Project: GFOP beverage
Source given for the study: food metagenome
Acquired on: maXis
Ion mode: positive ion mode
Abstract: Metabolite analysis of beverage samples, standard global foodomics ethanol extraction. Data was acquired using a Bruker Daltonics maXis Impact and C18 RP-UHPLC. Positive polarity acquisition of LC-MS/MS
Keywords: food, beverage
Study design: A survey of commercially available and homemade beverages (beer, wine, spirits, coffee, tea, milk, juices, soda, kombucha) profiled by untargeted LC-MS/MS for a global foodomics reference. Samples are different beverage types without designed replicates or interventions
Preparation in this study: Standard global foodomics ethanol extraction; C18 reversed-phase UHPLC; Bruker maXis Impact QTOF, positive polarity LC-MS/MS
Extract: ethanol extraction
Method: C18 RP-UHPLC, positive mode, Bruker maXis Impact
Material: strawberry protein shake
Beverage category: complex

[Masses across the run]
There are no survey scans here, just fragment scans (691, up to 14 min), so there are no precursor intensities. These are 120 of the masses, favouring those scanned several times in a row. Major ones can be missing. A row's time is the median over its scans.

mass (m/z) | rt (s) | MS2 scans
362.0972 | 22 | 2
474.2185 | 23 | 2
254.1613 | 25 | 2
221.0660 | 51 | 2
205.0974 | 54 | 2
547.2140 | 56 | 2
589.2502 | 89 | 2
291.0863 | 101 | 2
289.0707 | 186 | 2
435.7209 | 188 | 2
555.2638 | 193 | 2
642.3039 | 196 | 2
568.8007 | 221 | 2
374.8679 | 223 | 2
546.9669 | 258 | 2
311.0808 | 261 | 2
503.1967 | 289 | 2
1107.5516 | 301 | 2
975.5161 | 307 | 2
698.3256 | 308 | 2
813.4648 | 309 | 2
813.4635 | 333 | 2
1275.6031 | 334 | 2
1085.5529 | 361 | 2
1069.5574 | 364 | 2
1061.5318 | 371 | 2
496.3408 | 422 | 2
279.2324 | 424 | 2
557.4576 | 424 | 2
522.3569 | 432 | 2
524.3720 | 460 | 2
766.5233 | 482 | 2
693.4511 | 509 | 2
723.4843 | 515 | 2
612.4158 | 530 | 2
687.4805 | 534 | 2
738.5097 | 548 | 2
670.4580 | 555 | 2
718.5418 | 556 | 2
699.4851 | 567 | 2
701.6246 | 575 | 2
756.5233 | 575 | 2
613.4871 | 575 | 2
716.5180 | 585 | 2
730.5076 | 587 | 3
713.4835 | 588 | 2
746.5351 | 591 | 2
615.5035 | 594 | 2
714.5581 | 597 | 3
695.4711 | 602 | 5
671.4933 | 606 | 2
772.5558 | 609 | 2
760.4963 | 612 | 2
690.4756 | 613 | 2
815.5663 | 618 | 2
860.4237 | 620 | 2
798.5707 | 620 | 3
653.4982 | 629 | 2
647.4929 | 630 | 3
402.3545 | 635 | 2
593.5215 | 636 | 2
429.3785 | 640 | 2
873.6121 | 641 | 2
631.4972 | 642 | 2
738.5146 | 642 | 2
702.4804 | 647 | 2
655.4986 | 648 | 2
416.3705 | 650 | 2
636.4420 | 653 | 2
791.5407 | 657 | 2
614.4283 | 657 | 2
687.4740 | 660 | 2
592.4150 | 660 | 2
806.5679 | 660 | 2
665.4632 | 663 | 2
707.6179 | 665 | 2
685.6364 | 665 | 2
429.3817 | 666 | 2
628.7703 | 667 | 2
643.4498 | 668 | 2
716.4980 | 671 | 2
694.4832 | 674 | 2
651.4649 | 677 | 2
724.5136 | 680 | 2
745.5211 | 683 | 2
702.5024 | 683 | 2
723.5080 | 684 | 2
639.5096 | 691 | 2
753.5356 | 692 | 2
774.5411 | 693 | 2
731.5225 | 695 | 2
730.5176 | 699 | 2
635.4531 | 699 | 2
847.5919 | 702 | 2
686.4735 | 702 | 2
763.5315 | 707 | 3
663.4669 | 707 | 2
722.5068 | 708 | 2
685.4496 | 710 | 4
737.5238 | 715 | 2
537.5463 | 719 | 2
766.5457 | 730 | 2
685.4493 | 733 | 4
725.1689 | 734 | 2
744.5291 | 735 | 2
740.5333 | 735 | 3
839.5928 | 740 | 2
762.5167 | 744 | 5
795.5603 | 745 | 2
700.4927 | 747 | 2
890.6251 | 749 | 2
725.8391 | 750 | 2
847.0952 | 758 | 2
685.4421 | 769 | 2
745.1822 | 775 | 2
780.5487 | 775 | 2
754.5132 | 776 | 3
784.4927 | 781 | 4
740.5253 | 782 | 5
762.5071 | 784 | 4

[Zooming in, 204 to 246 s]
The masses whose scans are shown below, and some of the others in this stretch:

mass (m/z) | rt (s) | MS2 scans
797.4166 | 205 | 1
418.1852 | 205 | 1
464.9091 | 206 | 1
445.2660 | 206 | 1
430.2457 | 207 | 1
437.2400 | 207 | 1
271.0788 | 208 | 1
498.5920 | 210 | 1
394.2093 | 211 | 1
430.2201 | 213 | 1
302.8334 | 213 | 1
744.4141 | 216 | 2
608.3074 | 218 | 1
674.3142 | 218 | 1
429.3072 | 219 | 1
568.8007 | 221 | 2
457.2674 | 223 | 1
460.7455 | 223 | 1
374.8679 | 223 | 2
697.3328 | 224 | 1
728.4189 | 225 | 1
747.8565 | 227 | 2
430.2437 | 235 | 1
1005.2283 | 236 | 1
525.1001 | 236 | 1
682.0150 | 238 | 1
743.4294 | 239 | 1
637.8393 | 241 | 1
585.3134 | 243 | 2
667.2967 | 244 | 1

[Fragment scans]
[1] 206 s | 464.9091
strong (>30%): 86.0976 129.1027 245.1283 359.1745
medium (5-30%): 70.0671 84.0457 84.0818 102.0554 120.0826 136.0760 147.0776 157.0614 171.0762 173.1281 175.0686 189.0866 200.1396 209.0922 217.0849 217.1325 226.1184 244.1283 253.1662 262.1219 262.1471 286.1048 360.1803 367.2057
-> Low-mass fragments fit 171.0762 C7H11N2O3+, 129.1027 C6H13N2O+, 102.0554 C4H8NO2+, 84.0818 C5H10N+.

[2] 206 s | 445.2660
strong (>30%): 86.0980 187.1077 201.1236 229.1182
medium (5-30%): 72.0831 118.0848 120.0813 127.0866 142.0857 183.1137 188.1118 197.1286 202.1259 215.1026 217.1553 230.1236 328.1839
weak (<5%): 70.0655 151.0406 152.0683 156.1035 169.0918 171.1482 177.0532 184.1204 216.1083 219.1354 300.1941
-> Likely formula C20H36N4O7 ([M+H]+, ion C20H37N4O7+). Confidence 0.93. Likely class: Polypeptides.
Fragment ions:
120.0813 C8H10N+
127.0866 C6H11N2O+
142.0857 C7H12NO2+
183.1137 C9H15N2O2+
187.1077 C8H15N2O3+
197.1286 C10H17N2O2+
201.1236 C9H17N2O3+
215.1026 C9H15N2O4+
217.1553 C10H21N2O3+
229.1182 C10H17N2O4+

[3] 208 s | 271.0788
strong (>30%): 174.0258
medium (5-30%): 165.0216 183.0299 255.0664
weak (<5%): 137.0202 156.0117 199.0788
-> Ion formula probably C10H16NaO7+. Another ion of the same compound would help confirm this. Some main peaks are unassigned, so the spectrum may be mixed.

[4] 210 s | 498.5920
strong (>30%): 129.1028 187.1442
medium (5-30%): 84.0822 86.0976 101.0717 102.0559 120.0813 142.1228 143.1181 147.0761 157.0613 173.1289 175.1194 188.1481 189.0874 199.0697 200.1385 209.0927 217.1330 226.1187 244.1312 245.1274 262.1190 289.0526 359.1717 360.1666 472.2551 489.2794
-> Low-mass fragments fit 157.0613 C6H9N2O3+, 147.0761 C5H11N2O3+, 129.1028 C6H13N2O+, 120.0813 C8H10N+, 102.0559 C4H8NO2+, 101.0717 C4H9N2O+.

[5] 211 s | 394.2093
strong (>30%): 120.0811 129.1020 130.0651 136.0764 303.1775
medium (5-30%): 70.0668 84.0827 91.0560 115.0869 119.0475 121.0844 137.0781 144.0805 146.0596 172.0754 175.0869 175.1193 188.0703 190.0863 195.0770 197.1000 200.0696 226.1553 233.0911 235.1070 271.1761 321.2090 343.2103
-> Low-mass fragments fit 144.0805 C10H10N+, 136.0764 C8H10NO+, 130.0651 C9H8N+, 120.0811 C8H10N+, 115.0869 C5H11N2O+.

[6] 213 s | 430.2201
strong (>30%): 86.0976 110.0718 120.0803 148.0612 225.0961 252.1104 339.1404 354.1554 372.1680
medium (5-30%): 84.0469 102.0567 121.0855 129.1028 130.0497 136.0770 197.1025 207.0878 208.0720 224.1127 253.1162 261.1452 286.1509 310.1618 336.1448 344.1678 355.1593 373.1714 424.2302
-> Low-mass fragments fit 130.0497 C5H8NO3+, 129.1028 C6H13N2O+, 120.0803 C8H10N+.

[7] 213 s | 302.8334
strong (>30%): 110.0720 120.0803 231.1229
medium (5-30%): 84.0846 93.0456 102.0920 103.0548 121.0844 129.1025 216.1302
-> Low-mass fragments fit 102.0920 C5H12NO+.

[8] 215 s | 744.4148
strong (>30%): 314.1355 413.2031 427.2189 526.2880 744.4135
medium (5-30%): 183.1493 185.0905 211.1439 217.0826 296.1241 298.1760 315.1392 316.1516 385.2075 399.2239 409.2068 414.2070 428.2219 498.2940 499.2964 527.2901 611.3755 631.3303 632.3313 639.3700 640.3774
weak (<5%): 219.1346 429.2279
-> Not annotated.

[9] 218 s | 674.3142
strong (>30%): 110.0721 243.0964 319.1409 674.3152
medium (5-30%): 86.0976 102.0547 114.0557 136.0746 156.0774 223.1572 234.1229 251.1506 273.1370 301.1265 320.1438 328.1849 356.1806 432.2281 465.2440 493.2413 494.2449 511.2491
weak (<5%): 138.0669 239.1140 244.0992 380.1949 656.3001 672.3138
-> Low-mass fragments fit 114.0557 C5H8NO2+, 102.0547 C4H8NO2+.

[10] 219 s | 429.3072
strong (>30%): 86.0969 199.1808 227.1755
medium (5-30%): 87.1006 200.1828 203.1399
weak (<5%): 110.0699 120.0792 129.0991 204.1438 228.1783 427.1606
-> Likely formula C21H40N4O5 ([M+H]+, ion C21H41N4O5+). Confidence 0.96.
Fragment ions:
86.0969 C5H12N+
199.1808 C11H23N2O+
203.1399 C9H19N2O3+
227.1755 C12H23N2O2+

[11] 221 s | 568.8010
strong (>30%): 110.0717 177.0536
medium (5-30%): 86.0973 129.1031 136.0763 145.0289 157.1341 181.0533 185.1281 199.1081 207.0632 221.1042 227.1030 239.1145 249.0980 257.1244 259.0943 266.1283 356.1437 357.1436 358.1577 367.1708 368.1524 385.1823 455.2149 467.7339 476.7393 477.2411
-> Low-mass fragments fit 157.1341 C8H17N2O+, 136.0763 C8H10NO+, 129.1031 C6H13N2O+, 86.0973 C5H12N+.

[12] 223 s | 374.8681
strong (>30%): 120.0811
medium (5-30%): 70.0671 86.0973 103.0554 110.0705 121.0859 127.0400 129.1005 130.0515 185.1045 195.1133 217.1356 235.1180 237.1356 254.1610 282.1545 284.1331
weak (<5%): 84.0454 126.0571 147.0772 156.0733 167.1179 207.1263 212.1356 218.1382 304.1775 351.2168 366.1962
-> Low-mass fragments fit 127.0400 C6H7O3+, 120.0811 C8H10N+, 86.0973 C5H12N+.

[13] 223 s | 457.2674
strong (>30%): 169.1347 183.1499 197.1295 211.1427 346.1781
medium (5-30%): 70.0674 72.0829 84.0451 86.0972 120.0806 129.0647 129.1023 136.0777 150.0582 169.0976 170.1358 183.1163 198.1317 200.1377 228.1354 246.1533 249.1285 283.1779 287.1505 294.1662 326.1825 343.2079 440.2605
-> Ion formula probably C21H37N4O7+. Confidence 0.52.
Fragment ions:
84.0451 C4H6NO+
86.0972 C5H12N+
120.0806 C8H10N+
129.1023 C6H13N2O+
169.0976 C8H13N2O2+
169.1347 C9H17N2O+
183.1163 C14H15+
183.1499 C10H19N2O+
197.1295 C10H17N2O2+
228.1354 C10H18N3O3+
249.1285 C18H17O+
283.1779 C13H23N4O3+
287.1505 C14H23O6+
294.1662 C11H24N3O6+

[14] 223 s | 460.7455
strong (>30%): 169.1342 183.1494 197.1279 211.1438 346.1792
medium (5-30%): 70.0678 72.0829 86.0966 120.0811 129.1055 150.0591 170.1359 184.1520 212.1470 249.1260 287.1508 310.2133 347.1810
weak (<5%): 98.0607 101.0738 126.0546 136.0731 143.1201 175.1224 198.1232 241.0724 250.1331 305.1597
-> Low-mass fragments fit 169.1342 C9H17N2O+, 120.0811 C8H10N+, 86.0966 C5H12N+.

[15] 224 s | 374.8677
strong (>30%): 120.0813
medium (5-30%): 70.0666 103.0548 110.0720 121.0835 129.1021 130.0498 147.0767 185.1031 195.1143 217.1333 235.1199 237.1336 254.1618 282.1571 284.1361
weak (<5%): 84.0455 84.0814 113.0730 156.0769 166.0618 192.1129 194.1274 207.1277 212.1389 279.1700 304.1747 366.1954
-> Low-mass fragments fit 147.0767 C5H11N2O3+, 130.0498 C5H8NO3+, 120.0813 C8H10N+, 103.0548 C8H7+.

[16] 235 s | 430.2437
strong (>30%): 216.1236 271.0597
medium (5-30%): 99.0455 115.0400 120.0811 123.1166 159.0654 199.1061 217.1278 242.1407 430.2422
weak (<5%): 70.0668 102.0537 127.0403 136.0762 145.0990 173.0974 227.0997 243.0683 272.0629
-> Likely formula C21H35NO8 ([M+H]+, ion C21H36NO8+). Confidence 0.72.
Structure candidates for C21H35NO8 [M+H]+, most likely first:
COC(=O)CCC(=O)OCCN1C(C)(C)CC(OC(=O)CCC(=O)OC)CC1(C)C 43%
CC1(C)CC(OC(=O)CCCC(=O)O)CC(C)(C)N1CCOC(=O)CCCC(=O)O (in silico) 5%
none of these 52%
Fragment ions:
115.0400 C5H7O3+
120.0811 C8H10N+
123.1166 C9H15+
159.0654 C7H11O4+
216.1236 C10H18NO4+
430.2422 C21H36NO8+ precursor

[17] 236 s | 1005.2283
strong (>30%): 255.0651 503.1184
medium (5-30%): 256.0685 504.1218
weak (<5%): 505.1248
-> Ion formula C48H45O24+; adduct and structure open. Confidence 0.95.
Fragment ions:
255.0651 C15H11O4+
503.1184 C24H23O12+

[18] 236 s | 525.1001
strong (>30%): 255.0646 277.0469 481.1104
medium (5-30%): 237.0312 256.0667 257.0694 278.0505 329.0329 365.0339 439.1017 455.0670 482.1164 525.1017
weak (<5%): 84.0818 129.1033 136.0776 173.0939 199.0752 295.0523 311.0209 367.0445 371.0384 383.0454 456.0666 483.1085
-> [M+Na]+ of C24H22O12; probably Malonyldaidzin, O=C(O)CC(=O)OCC1OC(Oc2ccc3c(=O)c(-c4ccc(O)cc4)coc3c2)C(O)C(O)C1O or a near isomer. Confidence 0.82.
Structure candidates for C24H22O12 [M+Na]+, most likely first:
Malonyldaidzin, O=C(O)CC(=O)OCC1OC(Oc2ccc3c(=O)c(-c4ccc(O)cc4)coc3c2)C(O)C(O)C1O 43%
O=C(O)CC(=O)OCC1OC(Oc2cc(O)c3c(=O)c(-c4ccccc4)coc3c2)C(O)C(O)C1O 7%
none of these 50%
Fragment ions:
277.0469 C15H10NaO4+
371.0384 C16H12NaO9+
439.1017 C21H20NaO9+ (loss of C3H2O3)
481.1104 C23H22NaO10+ (loss of CO2)
525.1017 C24H22NaO12+ precursor

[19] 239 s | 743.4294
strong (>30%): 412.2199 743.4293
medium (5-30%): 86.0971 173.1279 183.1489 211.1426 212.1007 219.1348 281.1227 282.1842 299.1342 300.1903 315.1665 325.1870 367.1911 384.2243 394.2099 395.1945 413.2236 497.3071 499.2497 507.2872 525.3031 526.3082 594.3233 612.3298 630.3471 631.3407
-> Low-mass fragments fit 86.0971 C5H12N+.

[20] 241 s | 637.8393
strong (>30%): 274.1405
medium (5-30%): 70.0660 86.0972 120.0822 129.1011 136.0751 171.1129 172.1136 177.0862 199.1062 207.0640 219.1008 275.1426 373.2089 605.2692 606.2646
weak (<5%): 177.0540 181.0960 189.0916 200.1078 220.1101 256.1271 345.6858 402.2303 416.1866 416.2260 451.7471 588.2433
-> Low-mass fragments fit 86.0972 C5H12N+, 70.0660 C4H8N+.

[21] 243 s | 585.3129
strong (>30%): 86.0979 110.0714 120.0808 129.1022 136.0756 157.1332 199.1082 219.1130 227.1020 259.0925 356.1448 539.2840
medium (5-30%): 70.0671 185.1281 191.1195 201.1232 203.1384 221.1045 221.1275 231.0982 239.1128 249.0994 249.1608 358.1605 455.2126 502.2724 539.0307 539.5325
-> Low-mass fragments fit 120.0808 C8H10N+, 110.0714 C5H8N3+.

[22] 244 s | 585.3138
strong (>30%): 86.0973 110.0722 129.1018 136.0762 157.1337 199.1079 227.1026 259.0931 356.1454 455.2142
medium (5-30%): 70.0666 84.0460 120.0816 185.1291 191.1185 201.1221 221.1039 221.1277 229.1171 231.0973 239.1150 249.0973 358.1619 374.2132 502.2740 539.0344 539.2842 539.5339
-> Low-mass fragments fit 136.0762 C8H10NO+, 120.0816 C8H10N+, 86.0973 C5H12N+.

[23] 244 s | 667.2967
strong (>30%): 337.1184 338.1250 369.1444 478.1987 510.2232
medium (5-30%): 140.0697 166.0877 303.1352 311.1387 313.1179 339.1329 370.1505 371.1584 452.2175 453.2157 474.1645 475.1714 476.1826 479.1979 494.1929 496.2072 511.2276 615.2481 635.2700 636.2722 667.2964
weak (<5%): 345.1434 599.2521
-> Likely formula C34H42N4O10 ([M+H]+, ion C34H43N4O10+). Confidence 0.95. Likely class: Tetrapyrroles and derivatives.
Structure candidates for C34H42N4O10 [M+H]+, most likely first:
COC(=O)C1C(=O)c2c([nH]c(CC3NC(=O)C(C)=C3CCO)c2C)C1c1[nH]c(CC2NC(=O)C(C(O)CO)=C2C)c(C)c1CCC(=O)O (in silico) 16%
none of these 84%
Fragment ions:
303.1352 C16H19N2O4+
311.1387 C18H19N2O3+
313.1179 C17H17N2O4+
337.1184 C19H17N2O4+
338.1250 C16H20NO7+
339.1329 C19H19N2O4+
345.1434 C18H21N2O5+
369.1444 C20H21N2O5+
452.2175 C25H30N3O5+
475.1714 C23H27N2O9+
476.1826 C26H26N3O6+
478.1987 C26H28N3O6+
494.1929 C26H28N3O7+
496.2072 C26H30N3O7+
510.2232 C27H32N3O7+
599.2521 C33H35N4O7+
615.2481 C33H35N4O8+
635.2700 C33H39N4O9+ (loss of CH4O)
667.2964 C34H43N4O10+ precursor

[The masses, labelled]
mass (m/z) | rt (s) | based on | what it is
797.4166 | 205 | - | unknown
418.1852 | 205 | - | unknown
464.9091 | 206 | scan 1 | unknown
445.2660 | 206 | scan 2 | probably C20H36N4O7 [M+H]+
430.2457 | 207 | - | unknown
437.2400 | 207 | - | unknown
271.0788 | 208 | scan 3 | tentatively C10H16NaO7+ (the spectrum may be mixed)
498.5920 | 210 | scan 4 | unknown
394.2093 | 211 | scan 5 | unknown
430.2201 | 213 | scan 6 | unknown
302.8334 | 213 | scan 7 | unknown
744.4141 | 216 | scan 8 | unknown
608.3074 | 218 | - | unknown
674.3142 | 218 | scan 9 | unknown
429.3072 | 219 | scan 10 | probably C21H40N4O5 [M+H]+
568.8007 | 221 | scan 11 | unknown
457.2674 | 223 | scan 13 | tentatively C21H37N4O7+
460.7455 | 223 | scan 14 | unknown
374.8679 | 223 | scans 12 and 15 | unknown
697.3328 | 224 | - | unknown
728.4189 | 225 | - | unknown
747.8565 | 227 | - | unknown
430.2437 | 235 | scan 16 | probably C21H35NO8 [M+H]+
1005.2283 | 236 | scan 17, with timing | probably [2M+H]+ of the molecule that gives 525.1001 (likely Malonyldaidzin or an isomer)
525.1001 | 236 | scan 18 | likely Malonyldaidzin or an isomer, C24H22O12 [M+Na]+
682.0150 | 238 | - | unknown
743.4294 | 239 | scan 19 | unknown
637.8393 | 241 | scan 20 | unknown
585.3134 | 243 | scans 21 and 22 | unknown
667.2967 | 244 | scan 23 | probably C34H42N4O10 [M+H]+

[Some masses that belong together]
- At 236 s, 2 masses probably come from one molecule, likely Malonyldaidzin or an isomer (C24H22O12): 525.1001 [M+Na]+ and 1005.2283 [2M+H]+.